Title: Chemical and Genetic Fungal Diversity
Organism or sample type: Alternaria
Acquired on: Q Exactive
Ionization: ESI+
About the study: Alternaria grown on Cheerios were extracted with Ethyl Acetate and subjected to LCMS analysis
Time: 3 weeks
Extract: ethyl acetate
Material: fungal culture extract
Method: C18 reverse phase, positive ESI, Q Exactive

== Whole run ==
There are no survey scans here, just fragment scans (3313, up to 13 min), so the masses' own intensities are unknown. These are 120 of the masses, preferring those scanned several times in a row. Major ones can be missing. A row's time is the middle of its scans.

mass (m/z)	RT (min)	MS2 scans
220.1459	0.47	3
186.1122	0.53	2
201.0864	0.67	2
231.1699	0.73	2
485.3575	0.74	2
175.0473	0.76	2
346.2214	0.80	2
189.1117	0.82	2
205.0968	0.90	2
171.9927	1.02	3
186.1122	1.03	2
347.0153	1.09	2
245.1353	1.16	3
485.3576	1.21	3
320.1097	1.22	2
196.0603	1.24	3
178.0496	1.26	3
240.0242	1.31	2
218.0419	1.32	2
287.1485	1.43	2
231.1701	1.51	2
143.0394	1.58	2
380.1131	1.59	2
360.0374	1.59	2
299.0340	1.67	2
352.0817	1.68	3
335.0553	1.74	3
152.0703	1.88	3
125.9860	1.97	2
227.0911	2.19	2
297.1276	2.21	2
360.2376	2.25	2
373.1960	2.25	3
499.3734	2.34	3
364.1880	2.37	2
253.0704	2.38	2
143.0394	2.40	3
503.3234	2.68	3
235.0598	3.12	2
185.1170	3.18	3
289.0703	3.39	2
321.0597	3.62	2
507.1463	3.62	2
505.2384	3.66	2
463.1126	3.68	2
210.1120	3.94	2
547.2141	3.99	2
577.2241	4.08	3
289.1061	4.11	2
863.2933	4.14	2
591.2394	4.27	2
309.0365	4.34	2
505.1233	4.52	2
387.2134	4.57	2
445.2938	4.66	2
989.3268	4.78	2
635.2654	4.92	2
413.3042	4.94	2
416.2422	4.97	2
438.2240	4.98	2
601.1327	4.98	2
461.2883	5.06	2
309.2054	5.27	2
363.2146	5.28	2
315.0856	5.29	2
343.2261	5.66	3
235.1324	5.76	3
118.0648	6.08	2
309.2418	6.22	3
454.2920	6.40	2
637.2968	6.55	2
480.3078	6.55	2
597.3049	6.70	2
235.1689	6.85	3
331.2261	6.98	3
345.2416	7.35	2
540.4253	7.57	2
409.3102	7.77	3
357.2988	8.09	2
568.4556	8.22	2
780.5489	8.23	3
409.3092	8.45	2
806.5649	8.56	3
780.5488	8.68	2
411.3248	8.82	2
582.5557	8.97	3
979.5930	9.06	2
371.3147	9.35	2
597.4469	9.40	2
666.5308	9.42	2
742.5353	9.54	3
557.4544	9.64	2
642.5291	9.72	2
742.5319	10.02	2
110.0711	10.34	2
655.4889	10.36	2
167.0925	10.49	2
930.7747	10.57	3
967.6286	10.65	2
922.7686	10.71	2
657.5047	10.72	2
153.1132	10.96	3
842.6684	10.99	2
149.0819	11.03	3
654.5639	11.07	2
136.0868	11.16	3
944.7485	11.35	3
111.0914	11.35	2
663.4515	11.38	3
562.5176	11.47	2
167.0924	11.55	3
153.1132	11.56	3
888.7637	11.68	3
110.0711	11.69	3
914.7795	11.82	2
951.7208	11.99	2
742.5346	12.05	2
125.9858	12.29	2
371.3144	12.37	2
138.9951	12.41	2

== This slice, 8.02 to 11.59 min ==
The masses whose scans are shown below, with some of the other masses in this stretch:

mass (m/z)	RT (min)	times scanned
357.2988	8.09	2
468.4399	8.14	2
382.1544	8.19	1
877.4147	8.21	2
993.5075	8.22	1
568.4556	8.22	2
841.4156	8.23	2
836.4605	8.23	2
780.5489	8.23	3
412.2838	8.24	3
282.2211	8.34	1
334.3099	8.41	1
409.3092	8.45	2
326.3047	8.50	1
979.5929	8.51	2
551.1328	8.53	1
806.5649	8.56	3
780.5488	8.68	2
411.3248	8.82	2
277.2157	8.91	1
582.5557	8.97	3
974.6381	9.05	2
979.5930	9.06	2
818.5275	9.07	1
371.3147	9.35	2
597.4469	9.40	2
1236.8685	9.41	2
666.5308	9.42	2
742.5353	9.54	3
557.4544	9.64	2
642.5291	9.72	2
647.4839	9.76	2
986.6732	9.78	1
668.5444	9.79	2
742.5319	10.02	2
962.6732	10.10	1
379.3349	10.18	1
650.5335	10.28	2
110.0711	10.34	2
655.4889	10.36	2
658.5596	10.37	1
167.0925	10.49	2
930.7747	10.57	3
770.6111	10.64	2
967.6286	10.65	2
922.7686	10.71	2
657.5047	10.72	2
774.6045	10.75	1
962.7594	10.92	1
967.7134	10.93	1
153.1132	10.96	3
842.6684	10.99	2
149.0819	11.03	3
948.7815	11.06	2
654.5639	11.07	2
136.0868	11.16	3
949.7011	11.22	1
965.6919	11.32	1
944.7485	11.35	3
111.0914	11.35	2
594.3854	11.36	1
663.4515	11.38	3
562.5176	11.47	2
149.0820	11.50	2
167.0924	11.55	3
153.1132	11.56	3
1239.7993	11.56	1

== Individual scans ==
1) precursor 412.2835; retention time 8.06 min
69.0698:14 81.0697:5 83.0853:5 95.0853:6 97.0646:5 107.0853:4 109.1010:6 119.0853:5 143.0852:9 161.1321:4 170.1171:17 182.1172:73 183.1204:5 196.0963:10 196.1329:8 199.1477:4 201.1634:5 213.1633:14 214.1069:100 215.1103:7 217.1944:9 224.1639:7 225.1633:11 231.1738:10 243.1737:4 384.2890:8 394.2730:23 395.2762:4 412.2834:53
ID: Composition C26H38NO3+; not identified further. Estimated probability 0.99. Class: Prenol lipids.
Peaks:
  69.0698 C5H9+
  81.0697 C6H9+
  83.0853 C6H11+
  95.0853 C7H11+
  97.0646 C6H9O+
  107.0853 C8H11+
  109.1010 C8H13+
  119.0853 C9H11+
  143.0852 C11H11+
  161.1321 C12H17+
  170.1171 C9H16NO2+
  182.1172 C10H16NO2+
  196.0963 C10H14NO3+
  196.1329 C11H18NO2+
  199.1477 C15H19+
  201.1634 C15H21+
  213.1633 C16H21+ loss of C10H17NO3
  217.1944 C16H25+ loss of C10H13NO3
  224.1639 C13H22NO2+ loss of C13H16O
  225.1633 C17H21+ loss of C9H17NO3
  231.1738 C16H23O+ loss of C10H15NO2
  243.1737 C17H23O+ loss of C9H15NO2
  384.2890 C25H38NO2+ loss of CO
  394.2730 C26H36NO2+ loss of H2O
  412.2834 C26H38NO3+ precursor

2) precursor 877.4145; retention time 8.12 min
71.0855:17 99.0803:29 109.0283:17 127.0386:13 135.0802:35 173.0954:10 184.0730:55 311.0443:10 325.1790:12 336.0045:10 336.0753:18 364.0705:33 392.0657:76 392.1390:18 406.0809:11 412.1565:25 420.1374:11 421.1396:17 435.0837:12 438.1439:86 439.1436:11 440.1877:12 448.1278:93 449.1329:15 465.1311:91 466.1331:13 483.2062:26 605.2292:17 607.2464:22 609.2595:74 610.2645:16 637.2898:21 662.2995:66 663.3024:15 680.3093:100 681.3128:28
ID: Low-mass fragments fit 135.0802 C9H11O+, 127.0386 C6H7O3+, 109.0283 C6H5O2+, 99.0803 C6H11O+, 71.0855 C5H11+.

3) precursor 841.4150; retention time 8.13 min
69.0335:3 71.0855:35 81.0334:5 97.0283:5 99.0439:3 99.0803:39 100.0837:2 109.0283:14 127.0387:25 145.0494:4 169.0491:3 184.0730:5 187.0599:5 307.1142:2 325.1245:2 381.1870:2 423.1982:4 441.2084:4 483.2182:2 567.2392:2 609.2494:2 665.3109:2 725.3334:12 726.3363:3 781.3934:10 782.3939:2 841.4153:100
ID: Tentative composition C40H66NaO17+. Estimated probability 0.64.
Peaks:
  69.0335 C4H5O+
  71.0855 C5H11+
  81.0334 C5H5O+
  97.0283 C5H5O2+
  99.0439 C5H7O2+
  99.0803 C6H11O+
  109.0283 C6H5O2+
  127.0387 C6H7O3+
  145.0494 C6H9O4+
  169.0491 C8H9O4+
  187.0599 C8H11O5+
  307.1142 C14H20NaO6+
  325.1245 C14H22NaO7+
  381.1870 C18H30NaO7+
  423.1982 C20H32NaO8+
  441.2084 C20H34NaO9+
  483.2182 C22H36NaO10+
  567.2392 C26H40NaO12+
  609.2494 C28H42NaO13+
  725.3334 C34H54NaO15+ loss of C6H12O2
  841.4153 C40H66NaO17+ precursor

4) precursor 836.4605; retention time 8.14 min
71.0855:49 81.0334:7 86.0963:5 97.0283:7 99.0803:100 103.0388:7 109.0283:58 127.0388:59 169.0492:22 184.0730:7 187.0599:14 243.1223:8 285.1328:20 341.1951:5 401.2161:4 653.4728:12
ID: Low-mass fragments fit 169.0492 C8H9O4+, 127.0388 C6H7O3+, 109.0283 C6H5O2+, 103.0388 C4H7O3+, 99.0803 C6H11O+, 97.0283 C5H5O2+, 86.0963 C5H12N+, 81.0334 C5H5O+, 71.0855 C5H11+.

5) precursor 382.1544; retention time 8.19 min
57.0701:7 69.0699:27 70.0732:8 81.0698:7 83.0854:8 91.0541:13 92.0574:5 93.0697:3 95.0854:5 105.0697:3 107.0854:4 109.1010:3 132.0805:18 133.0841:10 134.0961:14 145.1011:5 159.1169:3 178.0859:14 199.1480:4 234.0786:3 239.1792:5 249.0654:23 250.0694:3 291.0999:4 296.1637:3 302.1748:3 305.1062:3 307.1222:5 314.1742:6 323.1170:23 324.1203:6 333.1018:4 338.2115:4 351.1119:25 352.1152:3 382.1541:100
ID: Likely Benzomalvin-A, CN1C(=O)c2ccccc2-n2c(nc3ccccc3c2=O)C1Cc1ccccc1 or a close isomer (C24H19N3O2, [M+H]+). Estimated probability 0.83. Class: Pyrimidodiazepines.
Peaks:
  57.0701 C4H9+
  69.0699 C5H9+
  81.0698 C6H9+
  83.0854 C6H11+
  91.0541 C7H7+
  93.0697 C7H9+
  95.0854 C7H11+
  105.0697 C8H9+
  107.0854 C8H11+
  132.0805 C9H10N+
  134.0961 C9H12N+
  145.1011 C11H13+
  178.0859 C10H12NO2+
  234.0786 C15H10N2O+•
  249.0654 C15H9N2O2+ loss of C9H11N
  291.0999 C17H13N3O2+•
  305.1062 C22H13N2+ loss of C2H7NO2
  307.1222 C22H15N2+ loss of C2H5NO2
  323.1170 C22H15N2O+ loss of C2H5NO
  333.1018 C23H13N2O+
  351.1119 C23H15N2O2+ loss of CH5N
  382.1541 C24H20N3O2+ precursor
Possible structures for C24H19N3O2 [M+H]+ (probability):
  Benzomalvin-A, CN1C(=O)c2ccccc2-n2c(nc3ccccc3c2=O)C1Cc1ccccc1 0.41
  none of these 0.59

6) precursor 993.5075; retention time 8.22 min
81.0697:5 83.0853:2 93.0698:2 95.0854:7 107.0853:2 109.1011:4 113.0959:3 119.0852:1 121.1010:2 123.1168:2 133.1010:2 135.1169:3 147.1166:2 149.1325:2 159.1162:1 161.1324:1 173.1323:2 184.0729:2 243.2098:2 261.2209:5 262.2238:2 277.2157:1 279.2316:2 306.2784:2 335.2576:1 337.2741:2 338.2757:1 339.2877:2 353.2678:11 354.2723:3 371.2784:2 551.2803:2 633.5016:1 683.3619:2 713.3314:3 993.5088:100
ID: Low-mass fragments fit 173.1323 C13H17+, 161.1324 C12H17+, 159.1162 C12H15+, 149.1325 C11H17+, 147.1166 C11H15+, 135.1169 C10H15+, 133.1010 C10H13+, 123.1168 C9H15+, 119.0852 C9H11+, 113.0959 C7H13O+, 109.1011 C8H13+, 107.0853 C8H11+, 95.0854 C7H11+, 93.0698 C7H9+, 83.0853 C6H11+, 81.0697 C6H9+.

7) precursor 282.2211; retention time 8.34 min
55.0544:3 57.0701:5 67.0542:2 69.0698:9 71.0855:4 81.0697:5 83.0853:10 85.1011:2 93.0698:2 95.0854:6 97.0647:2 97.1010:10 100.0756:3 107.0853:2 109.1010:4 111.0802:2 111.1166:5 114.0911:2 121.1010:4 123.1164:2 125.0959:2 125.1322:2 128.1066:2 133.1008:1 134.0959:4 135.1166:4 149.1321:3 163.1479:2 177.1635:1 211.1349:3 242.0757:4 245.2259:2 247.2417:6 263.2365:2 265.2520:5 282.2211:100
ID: Tentative composition C20H28N+. A better scan would help confirm this. Estimated probability 0.79.
Peaks:
  55.0544 C4H7+
  57.0701 C4H9+
  67.0542 C5H7+
  69.0698 C5H9+
  71.0855 C5H11+
  81.0697 C6H9+
  83.0853 C6H11+ loss of C14H17N
  85.1011 C6H13+ loss of C14H15N
  93.0698 C7H9+ loss of C13H19N
  95.0854 C7H11+ loss of C13H17N
  97.1010 C7H13+ loss of C13H15N
  107.0853 C8H11+ loss of C12H17N
  109.1010 C8H13+ loss of C12H15N
  111.1166 C8H15+ loss of C12H13N
  123.1164 C9H15+ loss of C11H13N
  125.1322 C9H17+ loss of C11H11N
  133.1008 C10H13+ loss of C10H15N
  134.0959 C9H12N+ loss of C11H16
  135.1166 C10H15+ loss of C10H13N
  149.1321 C11H17+ loss of C9H11N
  163.1479 C12H19+ loss of C8H9N
  177.1635 C13H21+ loss of C7H7N
  211.1349 C15H17N+•
  282.2211 C20H28N+ precursor

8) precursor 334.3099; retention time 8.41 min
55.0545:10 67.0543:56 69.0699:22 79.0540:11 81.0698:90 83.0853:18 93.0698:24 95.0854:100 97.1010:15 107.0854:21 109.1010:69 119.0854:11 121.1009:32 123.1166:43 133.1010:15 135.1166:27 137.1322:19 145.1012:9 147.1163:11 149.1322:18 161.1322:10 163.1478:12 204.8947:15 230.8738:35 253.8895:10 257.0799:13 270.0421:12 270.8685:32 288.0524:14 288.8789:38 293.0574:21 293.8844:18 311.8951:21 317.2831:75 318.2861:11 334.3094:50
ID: Composition C22H40NO+; not identified further. Estimated probability 1.00.
Peaks:
  55.0545 C4H7+
  67.0543 C5H7+
  69.0699 C5H9+
  79.0540 C6H7+
  81.0698 C6H9+
  83.0853 C6H11+
  93.0698 C7H9+
  95.0854 C7H11+
  97.1010 C7H13+
  107.0854 C8H11+
  109.1010 C8H13+
  119.0854 C9H11+
  123.1166 C9H15+
  133.1010 C10H13+
  135.1166 C10H15+ loss of C12H25NO
  137.1322 C10H17+ loss of C12H23NO
  145.1012 C11H13+
  147.1163 C11H15+ loss of C11H25NO
  149.1322 C11H17+ loss of C11H23NO
  161.1322 C12H17+ loss of C10H23NO
  163.1478 C12H19+ loss of C10H21NO
  317.2831 C22H37O+ loss of NH3
  334.3094 C22H40NO+ precursor

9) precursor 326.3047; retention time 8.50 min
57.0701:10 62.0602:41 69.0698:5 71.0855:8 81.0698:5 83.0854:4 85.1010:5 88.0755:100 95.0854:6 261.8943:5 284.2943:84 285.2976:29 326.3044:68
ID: Lipid: NAE 18:1 (C20H39NO2, [M+H]+). The chain is known only by its carbons and double bonds.
Peaks:
  57.0701 C4H9+
  62.0602 C2H8NO+
  69.0698 C5H9+
  71.0855 C5H11+
  81.0698 C6H9+
  83.0854 C6H11+
  85.1010 C6H13+
  88.0755 C4H10NO+
  95.0854 C7H11+
  284.2943 C18H38NO+ loss of C2H2O
  326.3044 C20H40NO2+ precursor

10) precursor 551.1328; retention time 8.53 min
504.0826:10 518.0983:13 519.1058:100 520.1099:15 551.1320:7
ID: Tentative composition C32H23O9+. Estimated probability 0.78.
Peaks:
  504.0826 C30H16O8+•
  518.0983 C31H18O8+•
  519.1058 C31H19O8+ loss of CH4O
  551.1320 C32H23O9+ precursor

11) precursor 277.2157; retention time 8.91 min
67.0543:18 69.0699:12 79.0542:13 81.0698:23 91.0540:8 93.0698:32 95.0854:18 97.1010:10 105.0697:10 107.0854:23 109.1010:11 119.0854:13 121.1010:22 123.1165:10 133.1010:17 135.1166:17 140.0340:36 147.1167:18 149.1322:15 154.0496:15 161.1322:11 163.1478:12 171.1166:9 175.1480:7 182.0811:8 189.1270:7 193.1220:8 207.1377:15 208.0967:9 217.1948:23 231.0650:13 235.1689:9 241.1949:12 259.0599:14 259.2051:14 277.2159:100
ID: Composition C18H29O2+; not identified further. Possibly formed in the source. Estimated probability 1.00.
Peaks:
  67.0543 C5H7+
  69.0699 C5H9+
  79.0542 C6H7+ loss of C12H22O2
  81.0698 C6H9+ loss of C12H20O2
  91.0540 C7H7+ loss of C11H22O2
  93.0698 C7H9+ loss of C11H20O2
  95.0854 C7H11+ loss of C11H18O2
  97.1010 C7H13+ loss of C11H16O2
  105.0697 C8H9+ loss of C10H20O2
  107.0854 C8H11+ loss of C10H18O2
  109.1010 C8H13+ loss of C10H16O2
  119.0854 C9H11+ loss of C9H18O2
  123.1165 C9H15+ loss of C9H14O2
  133.1010 C10H13+ loss of C8H16O2
  135.1166 C10H15+ loss of C8H14O2
  147.1167 C11H15+ loss of C7H14O2
  149.1322 C11H17+ loss of C7H12O2
  161.1322 C12H17+ loss of C6H12O2
  163.1478 C12H19+ loss of C6H10O2
  175.1480 C13H19+ loss of C5H10O2
  189.1270 C13H17O+ loss of C5H12O
  193.1220 C12H17O2+ loss of C6H12
  207.1377 C13H19O2+ loss of C5H10
  217.1948 C16H25+ loss of C2H4O2
  235.1689 C15H23O2+ loss of C3H6
  241.1949 C18H25+ loss of 2 H2O
  259.2051 C18H27O+ loss of H2O
  277.2159 C18H29O2+ precursor

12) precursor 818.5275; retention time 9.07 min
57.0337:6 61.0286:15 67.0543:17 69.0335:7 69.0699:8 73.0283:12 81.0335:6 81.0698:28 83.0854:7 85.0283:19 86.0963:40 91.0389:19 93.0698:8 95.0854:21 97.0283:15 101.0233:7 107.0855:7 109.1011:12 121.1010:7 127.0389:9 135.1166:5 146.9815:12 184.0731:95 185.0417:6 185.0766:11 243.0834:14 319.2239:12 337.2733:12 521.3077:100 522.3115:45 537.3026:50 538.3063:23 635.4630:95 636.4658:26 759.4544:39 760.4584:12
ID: Tentative composition C44H78NNaO9P+. Estimated probability 0.54.
Peaks:
  57.0337 C3H5O+
  61.0286 C2H5O2+
  67.0543 C5H7+
  69.0335 C4H5O+
  69.0699 C5H9+
  73.0283 C3H5O2+
  81.0335 C5H5O+
  81.0698 C6H9+
  83.0854 C6H11+
  85.0283 C4H5O2+
  86.0963 C5H12N+
  91.0389 C3H7O3+
  93.0698 C7H9+
  95.0854 C7H11+
  97.0283 C5H5O2+
  101.0233 C4H5O3+
  107.0855 C8H11+
  109.1011 C8H13+
  127.0389 C6H7O3+
  135.1166 C10H15+
  146.9815 C2H5NaO4P+
  185.0417 C6H10NaO5+
  243.0834 C9H16NaO6+
  319.2239 C18H32NaO3+
  337.2733 C21H37O3+
  759.4544 C41H69NaO9P+ loss of C3H9N

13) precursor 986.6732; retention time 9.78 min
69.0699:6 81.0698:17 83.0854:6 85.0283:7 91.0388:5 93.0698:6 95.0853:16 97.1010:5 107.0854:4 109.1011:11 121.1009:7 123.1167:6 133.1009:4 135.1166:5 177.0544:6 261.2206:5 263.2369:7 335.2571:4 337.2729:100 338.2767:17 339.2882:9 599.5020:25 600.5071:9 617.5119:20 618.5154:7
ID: Low-mass fragments fit 123.1167 C9H15+, 109.1011 C8H13+, 95.0853 C7H11+, 93.0698 C7H9+, 85.0283 C4H5O2+, 83.0854 C6H11+, 81.0698 C6H9+, 69.0699 C5H9+.

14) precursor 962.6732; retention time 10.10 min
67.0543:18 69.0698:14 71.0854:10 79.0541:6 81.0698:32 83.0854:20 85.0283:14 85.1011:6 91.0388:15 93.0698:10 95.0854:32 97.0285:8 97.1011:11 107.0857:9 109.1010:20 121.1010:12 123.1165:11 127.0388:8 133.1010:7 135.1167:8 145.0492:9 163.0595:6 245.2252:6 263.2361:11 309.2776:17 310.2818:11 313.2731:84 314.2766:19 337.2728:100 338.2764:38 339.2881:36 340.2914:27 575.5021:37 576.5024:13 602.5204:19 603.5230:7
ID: Low-mass fragments fit 145.0492 C6H9O4+, 135.1167 C10H15+, 133.1010 C10H13+, 127.0388 C6H7O3+, 123.1165 C9H15+, 109.1010 C8H13+, 107.0857 C8H11+, 97.1011 C7H13+, 97.0285 C5H5O2+, 95.0854 C7H11+, 93.0698 C7H9+, 91.0388 C3H7O3+, 85.1011 C6H13+, 85.0283 C4H5O2+, 83.0854 C6H11+, 81.0698 C6H9+, 79.0541 C6H7+, 71.0854 C5H11+, 69.0698 C5H9+, 67.0543 C5H7+.

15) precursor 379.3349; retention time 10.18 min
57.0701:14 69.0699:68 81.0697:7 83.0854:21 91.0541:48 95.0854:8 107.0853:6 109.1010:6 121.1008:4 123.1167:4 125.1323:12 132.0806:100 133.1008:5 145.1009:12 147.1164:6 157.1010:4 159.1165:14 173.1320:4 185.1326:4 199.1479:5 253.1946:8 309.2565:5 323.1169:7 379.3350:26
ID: Composition C28H43+; not identified further. Estimated probability 1.00. Class: Steroids and steroid derivatives.
Peaks:
  57.0701 C4H9+
  69.0699 C5H9+
  81.0697 C6H9+
  83.0854 C6H11+
  91.0541 C7H7+
  95.0854 C7H11+
  107.0853 C8H11+
  109.1010 C8H13+
  123.1167 C9H15+
  125.1323 C9H17+
  133.1008 C10H13+
  145.1009 C11H13+
  147.1164 C11H15+
  157.1010 C12H13+
  159.1165 C12H15+
  173.1320 C13H17+
  185.1326 C14H17+ loss of C14H26
  199.1479 C15H19+ loss of C13H24
  253.1946 C19H25+ loss of C9H18
  309.2565 C23H33+ loss of C5H10
  379.3350 C28H43+ precursor
Possible structures (probability):
  Ergosterol, CC(C)C(C)C=CC(C)C1CCC2C3=CC=C4CC(O)CCC4(C)C3CCC21C as [M+H-H2O]+ 0.26
  CC(C)C(C)C=CC(C)C1CCC2C3C(O)C=C4CC(O)CCC4(C)C3CCC12C as [M+H-2H2O]+ 0.08
  CC1=C(C=CC2=CCCC3(C)C2CCC3C(C)C=CC(C)C(C)C)CC(O)CC1 as [M+H-H2O]+ 0.04
  ergosta-7,22-diene-3beta,6beta-diol, CC(C)C(C)C=CC(C)C1CCC2C3=CC(O)C4CC(O)CCC4(C)C3CCC21C as [M+H-2H2O]+ 0.03
  none of these 0.59

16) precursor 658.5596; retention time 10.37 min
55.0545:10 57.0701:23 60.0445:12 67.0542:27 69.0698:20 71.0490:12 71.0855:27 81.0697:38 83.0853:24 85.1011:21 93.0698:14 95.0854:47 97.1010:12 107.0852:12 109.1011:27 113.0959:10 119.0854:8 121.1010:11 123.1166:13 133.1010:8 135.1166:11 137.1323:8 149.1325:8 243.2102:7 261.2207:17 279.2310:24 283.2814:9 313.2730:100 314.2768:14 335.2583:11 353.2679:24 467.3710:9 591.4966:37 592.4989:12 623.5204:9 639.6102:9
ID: Tentative composition C38H76NO7+.
Peaks:
  55.0545 C4H7+
  57.0701 C4H9+
  67.0542 C5H7+
  69.0698 C5H9+
  71.0490 C4H7O+
  71.0855 C5H11+
  81.0697 C6H9+
  83.0853 C6H11+
  85.1011 C6H13+
  93.0698 C7H9+
  95.0854 C7H11+
  97.1010 C7H13+
  107.0852 C8H11+
  109.1011 C8H13+
  113.0959 C7H13O+
  119.0854 C9H11+
  123.1166 C9H15+
  133.1010 C10H13+
  135.1166 C10H15+
  137.1323 C10H17+
  149.1325 C11H17+
  243.2102 C18H27+
  261.2207 C18H29O+
  279.2310 C18H31O2+
  313.2730 C19H37O3+
  335.2583 C21H35O3+
  353.2679 C21H37O4+
  591.4966 C37H67O5+

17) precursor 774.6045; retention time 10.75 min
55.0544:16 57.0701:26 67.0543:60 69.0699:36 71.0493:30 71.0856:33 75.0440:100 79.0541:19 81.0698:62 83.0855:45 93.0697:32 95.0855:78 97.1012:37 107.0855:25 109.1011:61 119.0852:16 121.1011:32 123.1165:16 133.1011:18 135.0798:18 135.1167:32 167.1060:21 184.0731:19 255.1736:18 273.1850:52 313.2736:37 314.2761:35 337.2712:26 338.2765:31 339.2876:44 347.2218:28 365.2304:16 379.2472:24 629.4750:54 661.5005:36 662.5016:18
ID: Low-mass fragments fit 135.1167 C10H15+, 135.0798 C9H11O+, 133.1011 C10H13+, 123.1165 C9H15+, 119.0852 C9H11+, 109.1011 C8H13+, 107.0855 C8H11+, 97.1012 C7H13+, 95.0855 C7H11+, 93.0697 C7H9+, 83.0855 C6H11+, 81.0698 C6H9+, 79.0541 C6H7+, 75.0440 C3H7O2+, 71.0856 C5H11+, 71.0493 C4H7O+, 69.0699 C5H9+, 67.0543 C5H7+, 57.0701 C4H9+, 55.0544 C4H7+.

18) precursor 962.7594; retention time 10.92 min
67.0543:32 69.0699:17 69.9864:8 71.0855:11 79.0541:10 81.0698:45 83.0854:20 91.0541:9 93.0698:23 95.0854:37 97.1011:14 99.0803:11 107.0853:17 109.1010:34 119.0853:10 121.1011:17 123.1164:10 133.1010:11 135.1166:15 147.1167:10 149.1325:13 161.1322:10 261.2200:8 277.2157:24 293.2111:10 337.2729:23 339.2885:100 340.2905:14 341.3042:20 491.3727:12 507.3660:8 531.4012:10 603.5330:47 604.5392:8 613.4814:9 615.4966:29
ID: Low-mass fragments fit 161.1322 C12H17+, 149.1325 C11H17+, 147.1167 C11H15+, 135.1166 C10H15+, 133.1010 C10H13+, 123.1164 C9H15+, 119.0853 C9H11+, 109.1010 C8H13+, 107.0853 C8H11+, 99.0803 C6H11O+, 97.1011 C7H13+, 95.0854 C7H11+, 93.0698 C7H9+, 91.0541 C7H7+, 83.0854 C6H11+, 81.0698 C6H9+, 79.0541 C6H7+, 71.0855 C5H11+, 69.0699 C5H9+, 67.0543 C5H7+.

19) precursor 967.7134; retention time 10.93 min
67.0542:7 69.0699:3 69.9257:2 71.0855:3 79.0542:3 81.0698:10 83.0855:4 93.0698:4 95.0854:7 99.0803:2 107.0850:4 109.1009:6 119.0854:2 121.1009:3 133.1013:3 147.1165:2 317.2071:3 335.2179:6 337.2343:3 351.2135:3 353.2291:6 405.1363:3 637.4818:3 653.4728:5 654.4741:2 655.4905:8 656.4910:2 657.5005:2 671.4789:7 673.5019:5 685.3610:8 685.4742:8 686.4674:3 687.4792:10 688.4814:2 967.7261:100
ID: Low-mass fragments fit 147.1165 C11H15+, 133.1013 C10H13+, 119.0854 C9H11+, 109.1009 C8H13+, 107.0850 C8H11+, 99.0803 C6H11O+, 95.0854 C7H11+, 93.0698 C7H9+, 83.0855 C6H11+, 81.0698 C6H9+, 79.0542 C6H7+, 71.0855 C5H11+, 69.0699 C5H9+, 67.0542 C5H7+.

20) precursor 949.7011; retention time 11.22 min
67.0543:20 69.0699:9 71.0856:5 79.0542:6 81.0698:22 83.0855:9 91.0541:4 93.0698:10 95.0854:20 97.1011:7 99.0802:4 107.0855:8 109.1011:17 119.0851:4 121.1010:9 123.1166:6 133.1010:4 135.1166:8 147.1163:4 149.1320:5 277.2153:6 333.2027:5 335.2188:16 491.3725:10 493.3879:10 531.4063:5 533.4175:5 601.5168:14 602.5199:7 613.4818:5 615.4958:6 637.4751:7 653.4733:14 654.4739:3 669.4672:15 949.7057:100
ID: Low-mass fragments fit 149.1320 C11H17+, 147.1163 C11H15+, 135.1166 C10H15+, 133.1010 C10H13+, 123.1166 C9H15+, 119.0851 C9H11+, 109.1011 C8H13+, 107.0855 C8H11+, 99.0802 C6H11O+, 97.1011 C7H13+, 95.0854 C7H11+, 93.0698 C7H9+, 91.0541 C7H7+, 83.0855 C6H11+, 81.0698 C6H9+, 79.0542 C6H7+, 71.0856 C5H11+, 69.0699 C5H9+, 67.0543 C5H7+. Possible markers: 91.0541 (benzyl or tropylium).

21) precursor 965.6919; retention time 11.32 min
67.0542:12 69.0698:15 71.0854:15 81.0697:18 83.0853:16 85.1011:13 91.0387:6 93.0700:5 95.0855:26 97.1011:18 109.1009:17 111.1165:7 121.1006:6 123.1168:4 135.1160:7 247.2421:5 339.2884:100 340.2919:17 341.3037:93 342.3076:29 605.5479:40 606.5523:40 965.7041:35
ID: Low-mass fragments fit 111.1165 C8H15+, 109.1009 C8H13+, 97.1011 C7H13+, 95.0855 C7H11+, 91.0387 C3H7O3+, 85.1011 C6H13+, 83.0853 C6H11+, 81.0697 C6H9+, 71.0854 C5H11+, 69.0698 C5H9+, 67.0542 C5H7+.

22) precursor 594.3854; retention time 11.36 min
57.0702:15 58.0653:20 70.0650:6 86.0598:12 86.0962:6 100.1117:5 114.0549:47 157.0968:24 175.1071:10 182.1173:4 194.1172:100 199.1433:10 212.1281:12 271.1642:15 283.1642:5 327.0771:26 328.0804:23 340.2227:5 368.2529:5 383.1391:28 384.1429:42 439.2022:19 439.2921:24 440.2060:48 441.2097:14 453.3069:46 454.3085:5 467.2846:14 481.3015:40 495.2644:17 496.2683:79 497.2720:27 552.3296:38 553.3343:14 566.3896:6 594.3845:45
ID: Likely formula C30H51N5O7 ([M+H]+, ion C30H52N5O7+).

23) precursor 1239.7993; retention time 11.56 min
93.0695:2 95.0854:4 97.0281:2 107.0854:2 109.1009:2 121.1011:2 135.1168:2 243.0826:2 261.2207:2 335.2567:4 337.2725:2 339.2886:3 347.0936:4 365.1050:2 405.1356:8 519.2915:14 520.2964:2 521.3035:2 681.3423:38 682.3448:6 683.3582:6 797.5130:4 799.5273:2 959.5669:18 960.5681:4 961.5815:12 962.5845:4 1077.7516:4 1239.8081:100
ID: Low-mass fragments fit 135.1168 C10H15+, 107.0854 C8H11+, 97.0281 C5H5O2+, 95.0854 C7H11+.

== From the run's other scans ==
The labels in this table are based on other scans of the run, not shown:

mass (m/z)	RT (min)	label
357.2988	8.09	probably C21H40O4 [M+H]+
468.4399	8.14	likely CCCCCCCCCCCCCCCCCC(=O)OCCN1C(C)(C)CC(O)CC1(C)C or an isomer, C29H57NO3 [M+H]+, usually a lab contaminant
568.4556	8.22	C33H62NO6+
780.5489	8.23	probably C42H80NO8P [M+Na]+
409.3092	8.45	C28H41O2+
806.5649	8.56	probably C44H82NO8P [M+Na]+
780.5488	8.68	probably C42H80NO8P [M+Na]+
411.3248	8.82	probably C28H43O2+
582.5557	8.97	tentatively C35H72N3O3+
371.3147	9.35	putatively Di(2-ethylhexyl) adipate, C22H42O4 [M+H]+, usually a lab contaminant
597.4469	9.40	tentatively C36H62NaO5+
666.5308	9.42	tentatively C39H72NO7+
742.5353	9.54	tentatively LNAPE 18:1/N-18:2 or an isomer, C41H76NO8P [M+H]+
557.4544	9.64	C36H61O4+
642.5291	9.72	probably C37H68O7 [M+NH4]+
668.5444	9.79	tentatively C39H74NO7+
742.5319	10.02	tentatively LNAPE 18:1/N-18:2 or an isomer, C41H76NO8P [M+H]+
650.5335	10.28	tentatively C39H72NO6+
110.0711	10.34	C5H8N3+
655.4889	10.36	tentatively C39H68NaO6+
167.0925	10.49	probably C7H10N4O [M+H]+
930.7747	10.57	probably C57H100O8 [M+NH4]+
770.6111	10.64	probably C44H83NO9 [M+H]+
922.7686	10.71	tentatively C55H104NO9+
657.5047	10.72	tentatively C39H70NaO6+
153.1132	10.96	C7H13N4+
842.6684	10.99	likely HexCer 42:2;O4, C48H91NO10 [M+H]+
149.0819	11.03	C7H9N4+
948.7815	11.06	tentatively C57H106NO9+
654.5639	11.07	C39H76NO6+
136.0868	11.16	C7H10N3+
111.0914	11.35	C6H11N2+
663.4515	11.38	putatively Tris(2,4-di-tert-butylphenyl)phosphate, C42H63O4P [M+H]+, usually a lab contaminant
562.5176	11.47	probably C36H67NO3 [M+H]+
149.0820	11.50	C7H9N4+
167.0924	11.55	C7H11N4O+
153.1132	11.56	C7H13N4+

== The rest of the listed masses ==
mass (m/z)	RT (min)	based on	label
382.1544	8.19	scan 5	likely Benzomalvin-A or an isomer, C24H19N3O2 [M+H]+
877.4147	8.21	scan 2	unlabelled
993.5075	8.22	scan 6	unlabelled
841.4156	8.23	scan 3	tentatively C40H66NaO17+
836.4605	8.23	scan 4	unlabelled
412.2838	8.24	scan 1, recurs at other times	C26H38NO3+ (perhaps background, or a peak's tail)
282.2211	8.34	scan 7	tentatively C20H28N+
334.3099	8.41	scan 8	C22H40NO+
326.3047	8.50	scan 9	NAE 18:1, C20H39NO2 [M+H]+
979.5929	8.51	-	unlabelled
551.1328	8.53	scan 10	tentatively C32H23O9+
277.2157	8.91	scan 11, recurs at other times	C18H29O2+ (perhaps background, or a peak's tail)
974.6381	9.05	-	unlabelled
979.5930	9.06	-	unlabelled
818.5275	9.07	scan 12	tentatively C44H78NNaO9P+
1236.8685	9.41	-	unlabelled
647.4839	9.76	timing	probably [M+Na]+ of the molecule that gives 642.5291 (C37H68O7)
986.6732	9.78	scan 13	unlabelled
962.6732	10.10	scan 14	unlabelled
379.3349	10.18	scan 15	C28H43+
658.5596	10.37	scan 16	tentatively C38H76NO7+
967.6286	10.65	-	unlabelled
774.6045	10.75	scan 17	unlabelled
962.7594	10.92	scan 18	unlabelled
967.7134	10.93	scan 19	unlabelled
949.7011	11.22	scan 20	unlabelled
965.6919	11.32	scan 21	unlabelled
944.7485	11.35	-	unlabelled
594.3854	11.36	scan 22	probably C30H51N5O7 [M+H]+
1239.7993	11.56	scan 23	unlabelled

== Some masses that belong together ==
- At 9.72 min, 2 masses probably come from one molecule, C37H68O7: 642.5291 [M+NH4]+ and 647.4839 [M+Na]+.